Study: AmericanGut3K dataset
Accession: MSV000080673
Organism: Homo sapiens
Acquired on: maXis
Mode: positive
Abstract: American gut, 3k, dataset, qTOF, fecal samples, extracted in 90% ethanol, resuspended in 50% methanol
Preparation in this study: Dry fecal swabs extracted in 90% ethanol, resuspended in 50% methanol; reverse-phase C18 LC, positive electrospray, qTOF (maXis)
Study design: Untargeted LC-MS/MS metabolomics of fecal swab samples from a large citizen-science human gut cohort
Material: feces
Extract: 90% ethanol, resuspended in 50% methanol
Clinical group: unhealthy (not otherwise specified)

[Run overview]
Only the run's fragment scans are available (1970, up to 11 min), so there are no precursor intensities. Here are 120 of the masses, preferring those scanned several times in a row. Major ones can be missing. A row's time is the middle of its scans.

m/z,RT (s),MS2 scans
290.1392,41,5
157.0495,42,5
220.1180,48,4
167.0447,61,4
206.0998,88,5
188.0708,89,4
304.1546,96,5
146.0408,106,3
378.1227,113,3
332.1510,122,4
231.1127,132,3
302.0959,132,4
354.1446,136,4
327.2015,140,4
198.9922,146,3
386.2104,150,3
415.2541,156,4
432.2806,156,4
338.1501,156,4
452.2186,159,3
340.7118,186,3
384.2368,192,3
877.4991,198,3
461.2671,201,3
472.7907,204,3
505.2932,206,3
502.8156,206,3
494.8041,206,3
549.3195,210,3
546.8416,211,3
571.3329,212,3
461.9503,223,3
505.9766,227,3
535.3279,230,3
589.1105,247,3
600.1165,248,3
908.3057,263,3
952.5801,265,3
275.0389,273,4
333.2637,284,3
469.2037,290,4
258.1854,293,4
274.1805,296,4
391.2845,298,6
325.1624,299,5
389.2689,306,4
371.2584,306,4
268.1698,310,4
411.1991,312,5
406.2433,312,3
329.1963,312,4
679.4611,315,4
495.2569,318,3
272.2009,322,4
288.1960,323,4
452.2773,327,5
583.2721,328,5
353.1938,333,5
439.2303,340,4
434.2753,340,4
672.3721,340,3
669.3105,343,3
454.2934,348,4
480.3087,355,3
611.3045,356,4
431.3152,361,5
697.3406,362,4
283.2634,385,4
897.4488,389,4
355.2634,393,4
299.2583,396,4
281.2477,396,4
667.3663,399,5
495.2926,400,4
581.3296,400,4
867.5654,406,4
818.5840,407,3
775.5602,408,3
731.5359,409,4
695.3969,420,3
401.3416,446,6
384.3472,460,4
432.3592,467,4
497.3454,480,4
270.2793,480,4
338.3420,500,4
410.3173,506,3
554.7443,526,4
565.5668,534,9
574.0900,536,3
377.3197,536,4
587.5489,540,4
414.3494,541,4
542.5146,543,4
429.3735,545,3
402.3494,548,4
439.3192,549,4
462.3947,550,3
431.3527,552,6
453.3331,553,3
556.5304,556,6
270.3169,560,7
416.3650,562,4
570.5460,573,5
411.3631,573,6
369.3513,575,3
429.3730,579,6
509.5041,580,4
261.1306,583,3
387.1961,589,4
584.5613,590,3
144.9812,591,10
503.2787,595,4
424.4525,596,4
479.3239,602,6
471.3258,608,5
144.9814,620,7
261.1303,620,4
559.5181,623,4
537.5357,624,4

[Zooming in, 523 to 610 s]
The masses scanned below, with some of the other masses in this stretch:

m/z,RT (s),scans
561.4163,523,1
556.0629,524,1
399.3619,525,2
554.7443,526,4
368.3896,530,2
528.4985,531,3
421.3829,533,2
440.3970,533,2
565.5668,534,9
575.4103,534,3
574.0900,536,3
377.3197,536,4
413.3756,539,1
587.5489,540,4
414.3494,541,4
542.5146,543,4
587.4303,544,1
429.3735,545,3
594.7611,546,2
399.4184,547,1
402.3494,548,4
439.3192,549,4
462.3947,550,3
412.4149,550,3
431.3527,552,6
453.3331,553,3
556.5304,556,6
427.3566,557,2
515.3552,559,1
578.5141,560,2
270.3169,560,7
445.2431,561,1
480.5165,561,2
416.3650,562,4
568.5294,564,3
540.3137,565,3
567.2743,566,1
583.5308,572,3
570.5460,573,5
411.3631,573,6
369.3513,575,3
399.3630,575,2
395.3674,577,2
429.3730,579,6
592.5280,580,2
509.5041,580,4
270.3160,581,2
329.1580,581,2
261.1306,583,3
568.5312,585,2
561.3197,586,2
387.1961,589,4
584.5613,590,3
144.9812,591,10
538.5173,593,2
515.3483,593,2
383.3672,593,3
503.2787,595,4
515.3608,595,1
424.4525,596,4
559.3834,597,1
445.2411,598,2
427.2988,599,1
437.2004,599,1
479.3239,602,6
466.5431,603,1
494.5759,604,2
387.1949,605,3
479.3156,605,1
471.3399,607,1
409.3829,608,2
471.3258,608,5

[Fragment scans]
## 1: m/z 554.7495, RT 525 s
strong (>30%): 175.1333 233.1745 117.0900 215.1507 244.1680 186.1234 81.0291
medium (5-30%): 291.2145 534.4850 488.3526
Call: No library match. No formula scored well.

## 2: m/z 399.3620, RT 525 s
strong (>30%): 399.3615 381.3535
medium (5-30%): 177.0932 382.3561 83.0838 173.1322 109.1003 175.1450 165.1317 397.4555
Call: Best ion formula, uncertain: C28H47O+.

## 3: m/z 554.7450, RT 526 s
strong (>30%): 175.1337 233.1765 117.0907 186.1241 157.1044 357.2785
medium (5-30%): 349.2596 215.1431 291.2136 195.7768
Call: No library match. No formula scored well. By mass alone: 117.0907 C6H13O2+.

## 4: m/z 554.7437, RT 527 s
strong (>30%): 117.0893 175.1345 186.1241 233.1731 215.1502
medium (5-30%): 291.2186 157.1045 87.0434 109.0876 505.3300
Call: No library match. No formula scored well. By mass alone: 87.0434 C4H7O2+.

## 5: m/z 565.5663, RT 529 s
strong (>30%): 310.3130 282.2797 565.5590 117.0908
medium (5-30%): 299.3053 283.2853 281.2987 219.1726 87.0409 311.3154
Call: Best ion formula, uncertain: C36H73N2O2+.

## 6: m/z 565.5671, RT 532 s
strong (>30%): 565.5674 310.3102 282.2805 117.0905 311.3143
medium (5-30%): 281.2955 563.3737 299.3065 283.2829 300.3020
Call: Best ion formula, uncertain: C36H73N2O2+.

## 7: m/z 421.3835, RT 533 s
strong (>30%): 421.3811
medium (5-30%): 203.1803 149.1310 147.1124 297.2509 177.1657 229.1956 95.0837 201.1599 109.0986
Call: Best ion formula, uncertain: C31H49+. This scan alone may not settle the call.

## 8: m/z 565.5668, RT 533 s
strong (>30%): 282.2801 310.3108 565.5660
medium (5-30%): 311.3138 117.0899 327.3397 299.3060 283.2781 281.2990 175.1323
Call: Composition C36H73N2O2+; not identified further. This scan alone may not settle the call.

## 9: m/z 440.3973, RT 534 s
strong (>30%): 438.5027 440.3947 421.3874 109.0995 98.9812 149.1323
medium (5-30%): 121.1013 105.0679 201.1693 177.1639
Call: Best ion formula, uncertain: C31H51O+. What was isolated is the M+1 isotope of that ion.

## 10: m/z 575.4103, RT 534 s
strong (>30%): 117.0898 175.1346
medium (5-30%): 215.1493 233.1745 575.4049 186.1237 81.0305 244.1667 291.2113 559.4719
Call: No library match. No formula scored well.

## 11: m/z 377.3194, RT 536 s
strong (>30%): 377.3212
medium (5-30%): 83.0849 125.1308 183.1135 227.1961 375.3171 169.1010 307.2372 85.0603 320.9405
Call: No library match. No formula scored well. By mass alone: 169.1010 C13H13+, 83.0849 C6H11+.

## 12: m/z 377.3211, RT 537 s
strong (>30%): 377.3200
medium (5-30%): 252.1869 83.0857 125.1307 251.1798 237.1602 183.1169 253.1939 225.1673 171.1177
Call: Composition C28H41+; not identified further. This scan alone may not settle the call.

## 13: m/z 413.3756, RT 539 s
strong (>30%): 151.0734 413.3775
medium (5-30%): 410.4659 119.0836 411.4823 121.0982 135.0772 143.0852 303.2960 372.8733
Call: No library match. No formula scored well. By mass alone: 143.0852 C11H11+.

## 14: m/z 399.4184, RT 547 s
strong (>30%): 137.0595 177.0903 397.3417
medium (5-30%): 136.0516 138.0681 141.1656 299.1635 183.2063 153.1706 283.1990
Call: Best ion formula, uncertain: C26H55O2+. This scan alone may not settle the call.

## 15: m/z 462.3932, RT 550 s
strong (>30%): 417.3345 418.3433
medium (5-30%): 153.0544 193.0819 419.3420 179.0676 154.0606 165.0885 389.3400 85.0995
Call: Best ion formula, uncertain: C29H52NO3+. This scan alone may not settle the call. Confidence 0.82.
Peak assignments: 153.0544 C8H9O3+ | 389.3400 C26H45O2+ (C3H7NO lost) | 417.3345 C27H45O3+ (C2H7N lost) | 418.3433 C27H46O3+•

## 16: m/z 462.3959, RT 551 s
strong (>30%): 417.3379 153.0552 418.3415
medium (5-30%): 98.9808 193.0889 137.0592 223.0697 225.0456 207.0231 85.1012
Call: Best ion formula, uncertain: C29H52NO3+. This scan alone may not settle the call.

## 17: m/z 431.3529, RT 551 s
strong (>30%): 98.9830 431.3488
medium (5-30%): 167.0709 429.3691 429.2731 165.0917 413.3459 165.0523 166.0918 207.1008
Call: Composition C28H47O3+; not identified further. This scan alone may not settle the call. Much of the strong signal is not assigned to this ion.

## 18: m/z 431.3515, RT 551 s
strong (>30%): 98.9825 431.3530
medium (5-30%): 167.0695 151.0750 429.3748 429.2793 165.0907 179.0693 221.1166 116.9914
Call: Best ion formula, uncertain: C28H47O3+. This scan alone may not settle the call.

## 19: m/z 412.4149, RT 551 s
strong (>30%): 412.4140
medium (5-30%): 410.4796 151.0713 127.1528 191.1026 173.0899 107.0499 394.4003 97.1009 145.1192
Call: Best ion formula, uncertain: C26H54NO2+.

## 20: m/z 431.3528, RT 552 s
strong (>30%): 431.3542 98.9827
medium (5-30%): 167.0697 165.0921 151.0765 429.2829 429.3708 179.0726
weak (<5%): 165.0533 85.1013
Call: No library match. No formula scored well. By mass alone: 167.0697 C9H11O3+, 85.1013 C6H13+.

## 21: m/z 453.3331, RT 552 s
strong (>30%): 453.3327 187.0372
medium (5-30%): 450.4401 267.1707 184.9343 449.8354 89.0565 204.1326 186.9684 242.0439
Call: Best ion formula, uncertain: C23H50O6P+. This scan alone may not settle the call.

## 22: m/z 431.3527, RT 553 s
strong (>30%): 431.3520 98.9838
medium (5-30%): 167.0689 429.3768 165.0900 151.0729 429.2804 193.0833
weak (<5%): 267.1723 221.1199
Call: Best ion formula, uncertain: C28H47O3+. This scan alone may not settle the call.

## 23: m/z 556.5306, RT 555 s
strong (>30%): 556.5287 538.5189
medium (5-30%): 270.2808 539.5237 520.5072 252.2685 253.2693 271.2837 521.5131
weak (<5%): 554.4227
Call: C34H70NO4+; most likely C34H69NO4 as [M+H]+. No structure assigned. This scan alone may not settle the call. Confidence 0.77.
Peak assignments: 252.2685 C17H34N+ | 520.5072 C34H66NO2+ (2 H2O lost) | 538.5189 C34H68NO3+ (H2O lost) | 556.5287 C34H70NO4+ precursor

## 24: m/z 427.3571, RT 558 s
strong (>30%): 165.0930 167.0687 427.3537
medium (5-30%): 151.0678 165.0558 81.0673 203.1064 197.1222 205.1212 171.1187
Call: Best ion formula, uncertain: C29H47O2+. Much of the strong signal is not assigned to this ion.

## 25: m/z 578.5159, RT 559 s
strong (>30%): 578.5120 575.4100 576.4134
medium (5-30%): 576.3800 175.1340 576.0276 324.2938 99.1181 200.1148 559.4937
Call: Comes out with scan 23, and together they fit one molecule, C34H69NO4, as [M+H]+ there and [M+Na]+ here. From this scan alone: Best ion formula, uncertain: C36H68NO4+. This scan alone may not settle the call.

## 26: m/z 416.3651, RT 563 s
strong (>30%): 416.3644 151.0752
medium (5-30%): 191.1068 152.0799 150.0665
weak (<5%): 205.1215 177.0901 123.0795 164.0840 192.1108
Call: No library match. Ranked ion formulas (unconfirmed): C24H51NO2P+, score 0.13. By mass alone: 151.0752 C9H11O2+.

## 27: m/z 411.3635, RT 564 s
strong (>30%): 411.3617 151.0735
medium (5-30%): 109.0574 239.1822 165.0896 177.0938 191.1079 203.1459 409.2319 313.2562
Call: Best ion formula, uncertain: C29H47O+. This scan alone may not settle the call. Much of the strong signal is not assigned to this ion.

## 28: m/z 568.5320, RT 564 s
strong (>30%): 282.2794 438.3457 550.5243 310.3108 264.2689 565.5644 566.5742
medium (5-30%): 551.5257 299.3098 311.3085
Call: Best ion formula, uncertain: C35H70NO4+. This scan alone may not settle the call. Much of the strong signal is not assigned to this ion.

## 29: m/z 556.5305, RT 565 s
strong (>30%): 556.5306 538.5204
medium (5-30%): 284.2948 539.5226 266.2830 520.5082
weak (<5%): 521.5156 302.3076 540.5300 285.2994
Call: Composition C34H70NO4+; not identified further.

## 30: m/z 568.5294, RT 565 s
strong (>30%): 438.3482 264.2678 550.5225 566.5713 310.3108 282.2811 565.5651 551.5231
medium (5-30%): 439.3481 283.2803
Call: Composition C35H70NO4+; not identified further. This scan alone may not settle the call.

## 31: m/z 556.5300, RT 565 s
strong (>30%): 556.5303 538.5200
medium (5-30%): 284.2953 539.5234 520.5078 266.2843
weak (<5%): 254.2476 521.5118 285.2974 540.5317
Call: Composition C34H70NO4+; not identified further.

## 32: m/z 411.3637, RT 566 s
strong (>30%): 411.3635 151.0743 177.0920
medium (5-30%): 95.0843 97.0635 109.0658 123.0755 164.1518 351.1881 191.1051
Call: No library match. No formula scored well.

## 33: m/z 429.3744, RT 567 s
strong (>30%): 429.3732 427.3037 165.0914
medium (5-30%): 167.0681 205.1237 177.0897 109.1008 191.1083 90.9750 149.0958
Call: Composition C29H49O2+; not identified further. This scan alone may not settle the call.

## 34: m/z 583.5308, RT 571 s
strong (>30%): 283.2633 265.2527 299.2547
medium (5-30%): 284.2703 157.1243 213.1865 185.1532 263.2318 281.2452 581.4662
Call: Best ion formula, uncertain: C36H71O5+.

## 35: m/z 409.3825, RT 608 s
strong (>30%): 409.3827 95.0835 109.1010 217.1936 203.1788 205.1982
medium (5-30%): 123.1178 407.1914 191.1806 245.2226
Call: Best ion formula, uncertain: C30H49+.

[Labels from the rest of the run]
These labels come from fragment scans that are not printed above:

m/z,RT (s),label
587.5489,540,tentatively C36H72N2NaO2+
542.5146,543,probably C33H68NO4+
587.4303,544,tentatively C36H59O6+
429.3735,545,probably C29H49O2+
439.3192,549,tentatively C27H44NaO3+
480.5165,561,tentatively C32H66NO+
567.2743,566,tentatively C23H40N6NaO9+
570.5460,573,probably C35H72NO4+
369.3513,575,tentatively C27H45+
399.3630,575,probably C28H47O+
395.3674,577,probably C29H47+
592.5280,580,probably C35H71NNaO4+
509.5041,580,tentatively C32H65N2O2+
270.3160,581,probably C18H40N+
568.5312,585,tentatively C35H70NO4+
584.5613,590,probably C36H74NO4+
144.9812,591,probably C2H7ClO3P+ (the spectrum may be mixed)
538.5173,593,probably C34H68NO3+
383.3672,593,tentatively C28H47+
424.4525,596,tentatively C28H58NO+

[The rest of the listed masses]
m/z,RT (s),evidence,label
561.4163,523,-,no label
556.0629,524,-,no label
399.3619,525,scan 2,tentatively C28H47O+
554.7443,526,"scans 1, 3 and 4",no label
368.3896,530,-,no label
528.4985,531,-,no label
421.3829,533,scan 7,tentatively C31H49+
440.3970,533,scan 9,perhaps an isotope peak of C31H51O+
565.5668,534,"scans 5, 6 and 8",tentatively C36H73N2O2+
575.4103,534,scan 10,no label
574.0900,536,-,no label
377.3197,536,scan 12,probably C28H41+
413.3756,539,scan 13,no label
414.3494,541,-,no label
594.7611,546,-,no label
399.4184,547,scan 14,tentatively C26H55O2+
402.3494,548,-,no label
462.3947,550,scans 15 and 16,tentatively C29H52NO3+
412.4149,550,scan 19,tentatively C26H54NO2+
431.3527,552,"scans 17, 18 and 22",probably C28H47O3+ (the spectrum may be mixed)
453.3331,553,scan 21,tentatively C23H50O6P+
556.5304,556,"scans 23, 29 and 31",probably C34H69NO4 [M+H]+
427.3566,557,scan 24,tentatively C29H47O2+ (the spectrum may be mixed)
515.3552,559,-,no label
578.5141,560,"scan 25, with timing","tentatively C36H68NO4+, though it may just be [M+Na]+ of the molecule that gives 556.5304 (C34H69NO4)"
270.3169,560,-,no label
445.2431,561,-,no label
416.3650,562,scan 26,no label
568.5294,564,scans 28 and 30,tentatively C35H70NO4+ (the spectrum may be mixed)
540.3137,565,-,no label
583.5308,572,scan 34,tentatively C36H71O5+
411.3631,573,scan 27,tentatively C29H47O+ (the spectrum may be mixed)
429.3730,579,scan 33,probably C29H49O2+
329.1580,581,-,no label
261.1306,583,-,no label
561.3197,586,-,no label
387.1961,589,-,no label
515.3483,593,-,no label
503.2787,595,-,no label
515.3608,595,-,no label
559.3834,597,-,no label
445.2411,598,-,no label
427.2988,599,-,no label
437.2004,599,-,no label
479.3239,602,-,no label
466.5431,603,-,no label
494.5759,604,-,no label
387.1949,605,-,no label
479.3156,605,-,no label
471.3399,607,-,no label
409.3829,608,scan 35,tentatively C30H49+
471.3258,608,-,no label